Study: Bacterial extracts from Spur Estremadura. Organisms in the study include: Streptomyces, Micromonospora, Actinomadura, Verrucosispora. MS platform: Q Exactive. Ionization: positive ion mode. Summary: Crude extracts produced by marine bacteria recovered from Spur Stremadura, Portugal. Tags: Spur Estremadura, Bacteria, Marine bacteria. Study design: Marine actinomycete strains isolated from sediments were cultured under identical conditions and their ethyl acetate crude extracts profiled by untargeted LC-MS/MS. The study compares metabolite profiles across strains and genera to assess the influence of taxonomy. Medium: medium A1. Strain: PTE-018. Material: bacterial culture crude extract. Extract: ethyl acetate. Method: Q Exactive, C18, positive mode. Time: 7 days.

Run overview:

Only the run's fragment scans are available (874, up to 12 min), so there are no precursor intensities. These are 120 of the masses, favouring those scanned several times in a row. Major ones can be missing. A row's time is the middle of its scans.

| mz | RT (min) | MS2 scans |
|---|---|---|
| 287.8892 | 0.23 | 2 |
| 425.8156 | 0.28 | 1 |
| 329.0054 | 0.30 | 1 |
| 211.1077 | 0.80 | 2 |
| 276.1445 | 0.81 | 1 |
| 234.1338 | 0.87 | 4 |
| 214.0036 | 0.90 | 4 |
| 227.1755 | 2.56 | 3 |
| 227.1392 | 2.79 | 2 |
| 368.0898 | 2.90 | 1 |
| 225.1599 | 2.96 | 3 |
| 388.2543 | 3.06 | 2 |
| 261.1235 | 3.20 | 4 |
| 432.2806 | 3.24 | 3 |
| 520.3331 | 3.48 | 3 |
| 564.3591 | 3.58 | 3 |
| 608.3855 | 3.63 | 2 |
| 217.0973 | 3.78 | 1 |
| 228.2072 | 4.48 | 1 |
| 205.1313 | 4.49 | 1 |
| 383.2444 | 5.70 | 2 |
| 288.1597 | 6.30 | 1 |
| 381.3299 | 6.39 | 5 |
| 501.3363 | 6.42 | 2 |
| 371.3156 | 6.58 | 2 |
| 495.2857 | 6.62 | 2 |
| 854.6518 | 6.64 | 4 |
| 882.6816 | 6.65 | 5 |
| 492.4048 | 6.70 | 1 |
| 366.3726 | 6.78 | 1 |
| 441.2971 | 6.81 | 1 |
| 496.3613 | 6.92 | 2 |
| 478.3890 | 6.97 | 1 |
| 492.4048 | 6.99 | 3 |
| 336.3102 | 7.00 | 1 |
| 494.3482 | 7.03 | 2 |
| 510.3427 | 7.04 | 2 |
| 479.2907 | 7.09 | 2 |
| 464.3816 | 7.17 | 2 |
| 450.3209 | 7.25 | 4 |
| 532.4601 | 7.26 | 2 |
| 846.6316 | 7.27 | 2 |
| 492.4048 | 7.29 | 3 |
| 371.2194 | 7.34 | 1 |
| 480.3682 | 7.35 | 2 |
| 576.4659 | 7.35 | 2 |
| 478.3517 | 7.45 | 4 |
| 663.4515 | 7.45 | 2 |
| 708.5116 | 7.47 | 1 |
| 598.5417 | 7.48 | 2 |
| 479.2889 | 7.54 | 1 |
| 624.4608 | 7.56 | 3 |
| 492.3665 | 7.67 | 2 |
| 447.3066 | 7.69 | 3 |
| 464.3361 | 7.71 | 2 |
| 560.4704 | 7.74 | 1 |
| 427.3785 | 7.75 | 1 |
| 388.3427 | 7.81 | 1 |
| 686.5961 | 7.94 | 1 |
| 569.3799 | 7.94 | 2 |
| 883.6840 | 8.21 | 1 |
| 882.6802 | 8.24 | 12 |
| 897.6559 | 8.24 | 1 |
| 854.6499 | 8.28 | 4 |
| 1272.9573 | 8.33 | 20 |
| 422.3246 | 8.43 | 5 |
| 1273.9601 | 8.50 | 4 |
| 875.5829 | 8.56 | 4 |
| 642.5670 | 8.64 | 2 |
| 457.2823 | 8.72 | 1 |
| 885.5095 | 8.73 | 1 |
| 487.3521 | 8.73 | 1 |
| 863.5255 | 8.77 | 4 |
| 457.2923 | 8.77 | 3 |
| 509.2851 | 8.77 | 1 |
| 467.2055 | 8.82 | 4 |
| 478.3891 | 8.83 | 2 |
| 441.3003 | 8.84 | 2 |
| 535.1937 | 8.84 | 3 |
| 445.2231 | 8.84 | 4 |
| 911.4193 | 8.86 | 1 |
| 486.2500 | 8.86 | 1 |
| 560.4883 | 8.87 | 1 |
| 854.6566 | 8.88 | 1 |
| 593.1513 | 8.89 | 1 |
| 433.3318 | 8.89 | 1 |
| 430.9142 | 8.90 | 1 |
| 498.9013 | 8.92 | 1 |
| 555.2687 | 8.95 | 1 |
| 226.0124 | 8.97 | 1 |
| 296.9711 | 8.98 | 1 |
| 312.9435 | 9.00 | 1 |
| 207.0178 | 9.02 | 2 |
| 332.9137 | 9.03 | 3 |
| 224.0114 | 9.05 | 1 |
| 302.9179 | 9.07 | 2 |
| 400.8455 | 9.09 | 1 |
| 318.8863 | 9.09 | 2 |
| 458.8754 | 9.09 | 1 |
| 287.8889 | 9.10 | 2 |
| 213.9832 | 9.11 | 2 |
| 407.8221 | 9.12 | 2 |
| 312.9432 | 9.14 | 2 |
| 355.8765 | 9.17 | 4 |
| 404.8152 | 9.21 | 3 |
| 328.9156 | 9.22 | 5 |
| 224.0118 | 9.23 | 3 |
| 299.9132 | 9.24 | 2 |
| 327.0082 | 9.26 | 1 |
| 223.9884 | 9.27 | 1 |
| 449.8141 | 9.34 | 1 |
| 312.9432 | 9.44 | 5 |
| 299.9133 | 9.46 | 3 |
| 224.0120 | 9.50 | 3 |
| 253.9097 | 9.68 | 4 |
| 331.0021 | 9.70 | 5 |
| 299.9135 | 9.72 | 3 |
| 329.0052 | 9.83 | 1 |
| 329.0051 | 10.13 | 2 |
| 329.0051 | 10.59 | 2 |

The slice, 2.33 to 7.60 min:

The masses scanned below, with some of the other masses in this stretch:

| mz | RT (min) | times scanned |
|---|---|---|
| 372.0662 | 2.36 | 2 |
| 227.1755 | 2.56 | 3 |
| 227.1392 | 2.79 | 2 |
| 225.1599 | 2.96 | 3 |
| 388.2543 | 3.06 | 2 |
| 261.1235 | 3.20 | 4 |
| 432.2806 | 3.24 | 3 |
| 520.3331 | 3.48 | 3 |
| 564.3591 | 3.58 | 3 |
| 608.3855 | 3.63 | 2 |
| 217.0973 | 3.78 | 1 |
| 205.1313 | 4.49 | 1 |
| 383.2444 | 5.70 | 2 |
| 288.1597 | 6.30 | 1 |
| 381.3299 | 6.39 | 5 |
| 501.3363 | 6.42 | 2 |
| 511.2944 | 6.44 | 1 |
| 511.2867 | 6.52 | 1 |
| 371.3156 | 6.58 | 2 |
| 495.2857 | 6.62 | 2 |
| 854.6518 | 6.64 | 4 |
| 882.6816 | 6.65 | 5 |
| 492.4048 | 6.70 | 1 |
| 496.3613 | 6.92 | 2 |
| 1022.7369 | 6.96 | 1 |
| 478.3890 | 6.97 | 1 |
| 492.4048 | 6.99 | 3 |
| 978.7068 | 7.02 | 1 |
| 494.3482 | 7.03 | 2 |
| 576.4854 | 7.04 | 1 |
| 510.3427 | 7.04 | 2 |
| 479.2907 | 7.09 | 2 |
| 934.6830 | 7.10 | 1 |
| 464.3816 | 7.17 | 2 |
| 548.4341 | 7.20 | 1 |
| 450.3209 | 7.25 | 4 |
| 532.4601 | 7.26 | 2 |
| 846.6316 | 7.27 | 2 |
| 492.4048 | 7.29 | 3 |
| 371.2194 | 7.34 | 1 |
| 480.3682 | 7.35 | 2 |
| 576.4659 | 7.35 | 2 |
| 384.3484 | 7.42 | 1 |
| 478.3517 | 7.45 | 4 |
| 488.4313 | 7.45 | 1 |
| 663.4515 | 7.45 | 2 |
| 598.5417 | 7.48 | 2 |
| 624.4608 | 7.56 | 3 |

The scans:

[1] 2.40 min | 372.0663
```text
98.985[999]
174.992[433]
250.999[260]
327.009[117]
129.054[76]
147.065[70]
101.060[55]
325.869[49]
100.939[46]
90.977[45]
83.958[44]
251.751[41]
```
Mass differences fit C2H7N to 327.009. Fragments with one fitting formula: 101.060 C5H9O2+.

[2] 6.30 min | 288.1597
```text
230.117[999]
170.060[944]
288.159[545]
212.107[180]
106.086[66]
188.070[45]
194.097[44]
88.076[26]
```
Ion formula C17H22NO3+; adduct and structure open.
Fragment ions: m/z 106.086 C4H12NO2+; m/z 170.060 C11H8NO+; m/z 188.070 C11H10NO2+; m/z 194.097 C14H12N+; m/z 212.107 C14H14NO+; m/z 230.117 C14H16NO2+; m/z 288.159 C17H22NO3+ (precursor)

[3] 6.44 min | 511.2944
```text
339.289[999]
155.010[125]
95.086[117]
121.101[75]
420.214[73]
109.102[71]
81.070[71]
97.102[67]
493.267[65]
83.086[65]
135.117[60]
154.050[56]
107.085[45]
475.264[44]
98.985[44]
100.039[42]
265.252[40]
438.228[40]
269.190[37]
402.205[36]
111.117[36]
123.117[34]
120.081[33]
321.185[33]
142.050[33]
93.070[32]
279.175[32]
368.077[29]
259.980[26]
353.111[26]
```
Fragments with one fitting formula: 135.117 C10H15+, 121.101 C9H13+, 109.102 C8H13+, 97.102 C7H13+, 95.086 C7H11+, 83.086 C6H11+, 81.070 C6H9+.

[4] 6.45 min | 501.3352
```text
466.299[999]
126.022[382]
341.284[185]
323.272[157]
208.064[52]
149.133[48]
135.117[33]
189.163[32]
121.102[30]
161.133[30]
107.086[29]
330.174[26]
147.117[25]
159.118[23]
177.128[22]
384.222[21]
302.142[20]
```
[M+NH4]+ of C26H45NO5S, probably Taurolithocholic acid, CC(CCC(=O)NCCS(=O)(=O)O)C1CCC2C3CCC4CC(O)CCC4(C)C3CCC12C. Likely class: Steroids and steroid derivatives.
Chance of each structure for C26H45NO5S [M+NH4]+: Taurolithocholic acid, CC(CCC(=O)NCCS(=O)(=O)O)C1CCC2C3CCC4CC(O)CCC4(C)C3CCC12C: 0.73; not listed: 0.27
Fragment ions: m/z 126.022 C2H8NO3S+; m/z 149.133 C11H17+; m/z 341.284 C24H37O+; m/z 466.299 C26H44NO4S+

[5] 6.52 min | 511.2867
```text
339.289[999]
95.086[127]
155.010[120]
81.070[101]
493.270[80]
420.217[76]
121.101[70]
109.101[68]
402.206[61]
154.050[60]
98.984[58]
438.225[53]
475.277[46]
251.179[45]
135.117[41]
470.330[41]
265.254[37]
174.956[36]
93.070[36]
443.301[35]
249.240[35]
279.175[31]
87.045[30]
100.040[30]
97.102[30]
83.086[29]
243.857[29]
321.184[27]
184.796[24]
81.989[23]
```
Fragments with one fitting formula: 154.050 C7H8NO3+, 121.101 C9H13+, 109.101 C8H13+, 95.086 C7H11+, 81.070 C6H9+.

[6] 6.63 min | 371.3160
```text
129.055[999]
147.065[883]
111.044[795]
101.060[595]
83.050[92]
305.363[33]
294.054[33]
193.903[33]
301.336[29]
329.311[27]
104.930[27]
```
Ion C22H43O4+, likely [M+H]+ of C22H42O4; structure open. Likely class: Fatty Acyls.
Fragment ions: m/z 83.050 C5H7O+; m/z 101.060 C5H9O2+; m/z 111.044 C6H7O2+; m/z 129.055 C6H9O3+; m/z 147.065 C6H11O4+

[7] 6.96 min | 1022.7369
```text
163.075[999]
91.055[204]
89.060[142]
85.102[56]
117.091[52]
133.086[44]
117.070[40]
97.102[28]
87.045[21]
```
Fragments with one fitting formula: 117.091 C6H13O2+, 91.055 C7H7+, 89.060 C4H9O2+, 85.102 C6H13+. Often a marker: 91.055 (benzyl or tropylium); isomers are possible.

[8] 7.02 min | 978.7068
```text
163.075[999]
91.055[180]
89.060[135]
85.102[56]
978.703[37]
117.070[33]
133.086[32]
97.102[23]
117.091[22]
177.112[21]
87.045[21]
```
Fragments with one fitting formula: 91.055 C7H7+, 89.060 C4H9O2+, 85.102 C6H13+. Often a marker: 91.055 (benzyl or tropylium); isomers are possible.

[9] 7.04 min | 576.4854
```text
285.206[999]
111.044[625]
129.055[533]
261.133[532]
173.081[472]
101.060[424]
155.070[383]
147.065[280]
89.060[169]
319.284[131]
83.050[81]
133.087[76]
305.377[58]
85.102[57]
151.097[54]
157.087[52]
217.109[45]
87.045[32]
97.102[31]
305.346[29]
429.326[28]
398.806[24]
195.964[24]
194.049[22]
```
Fragments with one fitting formula: 157.087 C8H13O3+, 151.097 C6H15O4+, 133.087 C6H13O3+, 129.055 C6H9O3+, 111.044 C6H7O2+, 101.060 C5H9O2+, 89.060 C4H9O2+, 85.102 C6H13+. Often a marker: 89.060 (polyethylene glycol unit); isomers are possible. Tentative formulas, best first: C32H66NO7+, score 0.15.

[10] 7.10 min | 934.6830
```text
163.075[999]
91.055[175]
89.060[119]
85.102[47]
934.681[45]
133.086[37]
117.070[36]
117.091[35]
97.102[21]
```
Fragments with one fitting formula: 91.055 C7H7+, 89.060 C4H9O2+. Often a marker: 91.055 (benzyl or tropylium); isomers are possible.

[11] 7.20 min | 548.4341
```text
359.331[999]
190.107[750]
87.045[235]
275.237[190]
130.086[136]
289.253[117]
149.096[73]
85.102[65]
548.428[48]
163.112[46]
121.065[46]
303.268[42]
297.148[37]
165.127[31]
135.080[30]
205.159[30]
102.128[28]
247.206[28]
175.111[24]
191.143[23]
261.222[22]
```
Fragments with one fitting formula: 149.096 C10H13O+, 130.086 C6H12NO2+, 87.045 C4H7O2+, 85.102 C6H13+.

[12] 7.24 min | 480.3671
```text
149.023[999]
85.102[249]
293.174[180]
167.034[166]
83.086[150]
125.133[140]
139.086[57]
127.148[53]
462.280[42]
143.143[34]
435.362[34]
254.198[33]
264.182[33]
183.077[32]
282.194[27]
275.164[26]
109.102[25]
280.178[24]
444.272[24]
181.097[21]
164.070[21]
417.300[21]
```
Ion C28H50NO5+, likely [M+NH4]+ of C28H46O5; structure open.
Fragment ions: m/z 83.086 C6H11+; m/z 85.102 C6H13+; m/z 125.133 C9H17+; m/z 127.148 C9H19+; m/z 149.023 C8H5O3+; m/z 167.034 C8H7O4+

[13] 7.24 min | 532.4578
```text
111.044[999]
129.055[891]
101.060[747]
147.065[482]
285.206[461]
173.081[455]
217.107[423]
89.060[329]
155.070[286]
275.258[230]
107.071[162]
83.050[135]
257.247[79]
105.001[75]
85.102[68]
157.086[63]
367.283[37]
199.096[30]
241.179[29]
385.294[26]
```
Formula only (level 4): C30H58O6, [M+NH4]+.
Fragment ions: m/z 83.050 C5H7O+; m/z 85.102 C6H13+; m/z 101.060 C5H9O2+; m/z 107.071 C4H11O3+; m/z 111.044 C6H7O2+; m/z 129.055 C6H9O3+; m/z 147.065 C6H11O4+; m/z 155.070 C8H11O3+; m/z 157.086 C8H13O3+; m/z 173.081 C8H13O4+; m/z 217.107 C10H17O5+; m/z 257.247 C16H33O2+; m/z 275.258 C16H35O3+

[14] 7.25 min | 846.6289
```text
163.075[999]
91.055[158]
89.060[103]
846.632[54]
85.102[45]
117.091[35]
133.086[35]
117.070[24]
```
Fragments with one fitting formula: 91.055 C7H7+, 89.060 C4H9O2+. Often a marker: 91.055 (benzyl or tropylium); isomers are possible.

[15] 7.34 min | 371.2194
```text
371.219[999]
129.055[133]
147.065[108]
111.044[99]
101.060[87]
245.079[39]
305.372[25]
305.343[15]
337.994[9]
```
Tentative formulas, best first: C16H36O7P+, score 0.57; C21H32NaO4+, score 0.11. The first would be C16H35O7P as [M+H]+. Assuming C16H36O7P+: fragment formulas: 245.079 C7H18O7P+, 147.065 C6H11O4+, 129.055 C6H9O3+, 111.044 C6H7O2+, 101.060 C5H9O2+.

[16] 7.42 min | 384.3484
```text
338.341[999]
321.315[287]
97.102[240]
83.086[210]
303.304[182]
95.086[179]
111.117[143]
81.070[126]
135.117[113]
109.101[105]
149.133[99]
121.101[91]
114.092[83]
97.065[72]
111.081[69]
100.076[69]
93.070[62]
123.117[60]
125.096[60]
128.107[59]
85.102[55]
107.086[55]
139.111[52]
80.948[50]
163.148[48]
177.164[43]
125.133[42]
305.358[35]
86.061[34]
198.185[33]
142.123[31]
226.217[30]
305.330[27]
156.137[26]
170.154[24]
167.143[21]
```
Ion formula C23H46NO3+; adduct and structure open.

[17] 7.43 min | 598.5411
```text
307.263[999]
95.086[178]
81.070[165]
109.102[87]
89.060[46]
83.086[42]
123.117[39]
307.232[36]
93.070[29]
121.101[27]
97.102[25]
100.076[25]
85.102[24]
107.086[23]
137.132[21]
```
Ion C36H72NO5+, likely [M+NH4]+ of C36H68O5; structure open.

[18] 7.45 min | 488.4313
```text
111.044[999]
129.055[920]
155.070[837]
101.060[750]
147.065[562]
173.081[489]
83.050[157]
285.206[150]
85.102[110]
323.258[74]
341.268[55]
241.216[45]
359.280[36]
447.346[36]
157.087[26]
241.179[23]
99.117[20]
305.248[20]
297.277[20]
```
Ion C28H58NO5+, likely [M+NH4]+ of C28H54O5; structure open.
Fragment ions: m/z 83.050 C5H7O+; m/z 85.102 C6H13+; m/z 101.060 C5H9O2+; m/z 111.044 C6H7O2+; m/z 129.055 C6H9O3+; m/z 147.065 C6H11O4+; m/z 155.070 C8H11O3+; m/z 173.081 C8H13O4+

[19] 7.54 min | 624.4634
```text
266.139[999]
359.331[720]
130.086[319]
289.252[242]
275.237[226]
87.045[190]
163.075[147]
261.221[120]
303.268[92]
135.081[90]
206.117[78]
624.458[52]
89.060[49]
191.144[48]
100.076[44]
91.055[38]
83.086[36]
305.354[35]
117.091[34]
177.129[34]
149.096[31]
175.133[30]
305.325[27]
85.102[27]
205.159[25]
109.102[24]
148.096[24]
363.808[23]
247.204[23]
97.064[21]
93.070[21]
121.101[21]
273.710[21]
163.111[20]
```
Fragments with one fitting formula: 135.081 C9H11O+, 130.086 C6H12NO2+, 87.045 C4H7O2+.

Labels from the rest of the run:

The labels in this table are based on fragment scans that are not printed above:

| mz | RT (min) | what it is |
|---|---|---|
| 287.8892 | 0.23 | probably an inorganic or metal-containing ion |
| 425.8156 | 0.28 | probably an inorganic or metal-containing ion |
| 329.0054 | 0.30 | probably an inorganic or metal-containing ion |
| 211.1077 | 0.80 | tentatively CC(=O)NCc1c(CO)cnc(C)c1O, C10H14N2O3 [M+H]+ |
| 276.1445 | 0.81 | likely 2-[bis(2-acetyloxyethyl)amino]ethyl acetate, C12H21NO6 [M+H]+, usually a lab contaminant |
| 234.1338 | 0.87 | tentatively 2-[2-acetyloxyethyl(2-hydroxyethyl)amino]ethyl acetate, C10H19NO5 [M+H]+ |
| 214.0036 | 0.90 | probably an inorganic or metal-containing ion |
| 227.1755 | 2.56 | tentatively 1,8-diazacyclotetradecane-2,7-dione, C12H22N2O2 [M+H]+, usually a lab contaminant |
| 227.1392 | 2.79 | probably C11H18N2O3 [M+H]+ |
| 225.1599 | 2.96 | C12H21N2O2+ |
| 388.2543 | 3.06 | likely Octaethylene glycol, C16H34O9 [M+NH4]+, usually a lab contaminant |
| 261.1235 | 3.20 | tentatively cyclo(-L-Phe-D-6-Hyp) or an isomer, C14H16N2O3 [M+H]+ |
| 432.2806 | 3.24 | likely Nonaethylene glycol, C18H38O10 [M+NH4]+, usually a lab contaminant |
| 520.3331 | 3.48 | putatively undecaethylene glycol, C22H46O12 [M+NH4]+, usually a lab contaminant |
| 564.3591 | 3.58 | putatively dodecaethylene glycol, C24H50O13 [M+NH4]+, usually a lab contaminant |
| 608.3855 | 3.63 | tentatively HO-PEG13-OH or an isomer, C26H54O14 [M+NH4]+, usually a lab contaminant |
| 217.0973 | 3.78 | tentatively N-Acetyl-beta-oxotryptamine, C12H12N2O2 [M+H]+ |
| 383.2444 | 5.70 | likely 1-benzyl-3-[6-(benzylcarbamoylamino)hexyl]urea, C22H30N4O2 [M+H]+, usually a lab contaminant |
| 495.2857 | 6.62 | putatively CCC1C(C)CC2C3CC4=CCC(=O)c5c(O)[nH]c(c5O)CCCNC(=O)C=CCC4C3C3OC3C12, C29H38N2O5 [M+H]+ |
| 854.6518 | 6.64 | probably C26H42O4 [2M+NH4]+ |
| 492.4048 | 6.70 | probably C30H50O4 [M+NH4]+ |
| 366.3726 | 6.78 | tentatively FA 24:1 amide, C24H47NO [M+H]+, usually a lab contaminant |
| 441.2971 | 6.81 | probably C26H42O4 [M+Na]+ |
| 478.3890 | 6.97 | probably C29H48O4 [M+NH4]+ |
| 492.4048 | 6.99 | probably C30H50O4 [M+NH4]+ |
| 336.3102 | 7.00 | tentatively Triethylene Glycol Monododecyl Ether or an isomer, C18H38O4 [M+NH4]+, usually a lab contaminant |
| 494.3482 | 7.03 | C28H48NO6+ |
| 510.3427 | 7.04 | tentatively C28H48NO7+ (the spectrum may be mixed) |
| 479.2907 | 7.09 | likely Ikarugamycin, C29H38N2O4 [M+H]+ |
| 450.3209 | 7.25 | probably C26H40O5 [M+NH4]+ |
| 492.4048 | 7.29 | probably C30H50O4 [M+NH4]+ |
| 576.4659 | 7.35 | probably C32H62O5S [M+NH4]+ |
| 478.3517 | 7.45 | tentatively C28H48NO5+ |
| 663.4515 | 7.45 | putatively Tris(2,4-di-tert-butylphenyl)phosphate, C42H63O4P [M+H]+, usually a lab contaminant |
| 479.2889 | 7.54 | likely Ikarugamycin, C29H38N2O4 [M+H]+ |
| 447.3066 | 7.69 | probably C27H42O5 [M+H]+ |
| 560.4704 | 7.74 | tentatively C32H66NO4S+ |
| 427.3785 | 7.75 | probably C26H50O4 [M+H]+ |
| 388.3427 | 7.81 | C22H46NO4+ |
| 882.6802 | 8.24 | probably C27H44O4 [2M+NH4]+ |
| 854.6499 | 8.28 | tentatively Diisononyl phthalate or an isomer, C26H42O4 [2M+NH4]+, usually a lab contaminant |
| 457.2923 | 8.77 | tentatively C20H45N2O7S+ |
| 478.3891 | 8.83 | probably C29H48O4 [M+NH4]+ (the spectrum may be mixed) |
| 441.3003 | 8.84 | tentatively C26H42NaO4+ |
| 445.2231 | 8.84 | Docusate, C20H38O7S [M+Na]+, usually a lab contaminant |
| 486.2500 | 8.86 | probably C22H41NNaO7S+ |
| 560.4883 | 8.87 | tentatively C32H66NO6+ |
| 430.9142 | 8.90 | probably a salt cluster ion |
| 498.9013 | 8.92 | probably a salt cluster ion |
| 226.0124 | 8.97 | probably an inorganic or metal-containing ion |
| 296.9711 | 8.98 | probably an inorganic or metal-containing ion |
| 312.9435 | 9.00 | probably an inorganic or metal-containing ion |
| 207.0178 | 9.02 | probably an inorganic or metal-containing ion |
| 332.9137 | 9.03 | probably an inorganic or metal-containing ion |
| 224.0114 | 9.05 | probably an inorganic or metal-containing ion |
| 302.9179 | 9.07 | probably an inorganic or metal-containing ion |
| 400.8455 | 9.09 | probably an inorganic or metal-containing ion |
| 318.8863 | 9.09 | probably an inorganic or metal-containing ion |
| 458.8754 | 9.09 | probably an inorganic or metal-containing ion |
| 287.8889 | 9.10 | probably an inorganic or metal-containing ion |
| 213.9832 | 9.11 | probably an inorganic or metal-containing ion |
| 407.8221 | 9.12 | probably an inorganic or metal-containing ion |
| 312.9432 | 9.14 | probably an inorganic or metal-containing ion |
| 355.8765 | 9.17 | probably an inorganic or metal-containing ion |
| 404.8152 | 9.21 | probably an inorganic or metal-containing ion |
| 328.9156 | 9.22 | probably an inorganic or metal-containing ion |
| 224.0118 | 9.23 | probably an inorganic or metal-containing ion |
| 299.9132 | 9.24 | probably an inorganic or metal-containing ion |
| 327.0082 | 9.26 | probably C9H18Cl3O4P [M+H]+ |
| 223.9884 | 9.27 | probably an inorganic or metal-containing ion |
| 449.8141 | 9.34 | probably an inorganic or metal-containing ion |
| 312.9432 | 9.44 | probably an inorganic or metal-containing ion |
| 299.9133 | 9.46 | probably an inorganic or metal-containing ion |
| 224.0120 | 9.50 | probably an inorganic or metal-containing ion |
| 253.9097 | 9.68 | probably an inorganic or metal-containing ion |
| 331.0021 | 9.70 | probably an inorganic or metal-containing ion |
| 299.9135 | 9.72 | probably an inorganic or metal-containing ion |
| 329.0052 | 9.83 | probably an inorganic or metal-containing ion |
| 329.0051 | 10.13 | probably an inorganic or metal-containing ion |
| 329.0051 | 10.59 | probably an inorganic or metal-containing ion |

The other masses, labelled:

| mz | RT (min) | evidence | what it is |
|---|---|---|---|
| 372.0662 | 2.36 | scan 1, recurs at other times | unknown (perhaps background, or a peak's tail) |
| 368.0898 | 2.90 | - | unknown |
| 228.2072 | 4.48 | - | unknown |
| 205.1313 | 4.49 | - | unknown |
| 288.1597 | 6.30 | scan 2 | C17H22NO3+ |
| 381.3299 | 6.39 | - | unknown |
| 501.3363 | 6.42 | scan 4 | likely Taurolithocholic acid, C26H45NO5S [M+NH4]+ |
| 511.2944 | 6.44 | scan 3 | unknown |
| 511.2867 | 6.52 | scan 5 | unknown |
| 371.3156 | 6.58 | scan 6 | probably C22H42O4 [M+H]+ |
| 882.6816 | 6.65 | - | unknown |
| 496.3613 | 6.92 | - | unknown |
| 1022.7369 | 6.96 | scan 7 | unknown |
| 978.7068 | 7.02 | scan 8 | unknown |
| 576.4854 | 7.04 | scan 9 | unknown |
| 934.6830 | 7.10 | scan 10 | unknown |
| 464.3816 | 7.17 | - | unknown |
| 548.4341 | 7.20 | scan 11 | unknown |
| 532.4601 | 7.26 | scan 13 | probably C30H58O6 [M+NH4]+ |
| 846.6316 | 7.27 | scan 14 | unknown |
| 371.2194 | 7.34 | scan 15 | unknown |
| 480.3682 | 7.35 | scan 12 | probably C28H46O5 [M+NH4]+ |
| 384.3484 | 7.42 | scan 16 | probably C23H46NO3+ |
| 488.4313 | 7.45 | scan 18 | probably C28H54O5 [M+NH4]+ |
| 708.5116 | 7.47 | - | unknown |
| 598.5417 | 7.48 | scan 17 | probably C36H68O5 [M+NH4]+ |
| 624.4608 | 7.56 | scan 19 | unknown |
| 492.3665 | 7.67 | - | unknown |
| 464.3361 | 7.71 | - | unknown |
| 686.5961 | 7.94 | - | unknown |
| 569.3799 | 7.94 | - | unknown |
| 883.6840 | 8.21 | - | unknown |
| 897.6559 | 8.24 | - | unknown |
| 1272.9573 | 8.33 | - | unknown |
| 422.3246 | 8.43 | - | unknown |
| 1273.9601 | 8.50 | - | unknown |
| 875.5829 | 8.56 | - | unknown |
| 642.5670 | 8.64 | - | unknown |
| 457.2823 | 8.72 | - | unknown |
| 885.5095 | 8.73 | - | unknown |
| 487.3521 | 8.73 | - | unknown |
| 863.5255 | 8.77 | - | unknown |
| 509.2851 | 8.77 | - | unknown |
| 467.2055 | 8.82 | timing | probably [M+2Na-H]+ of the molecule that gives 445.2231 (Docusate), usually a lab contaminant |
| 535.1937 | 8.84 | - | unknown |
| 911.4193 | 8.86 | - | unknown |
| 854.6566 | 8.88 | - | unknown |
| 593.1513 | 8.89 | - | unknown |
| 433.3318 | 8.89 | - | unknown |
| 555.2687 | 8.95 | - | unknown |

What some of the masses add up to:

- At 8.84 min, 2 masses probably come from one molecule, Docusate (C20H38O7S), usually a lab contaminant: 445.2231 [M+Na]+ and 467.2055 [M+2Na-H]+.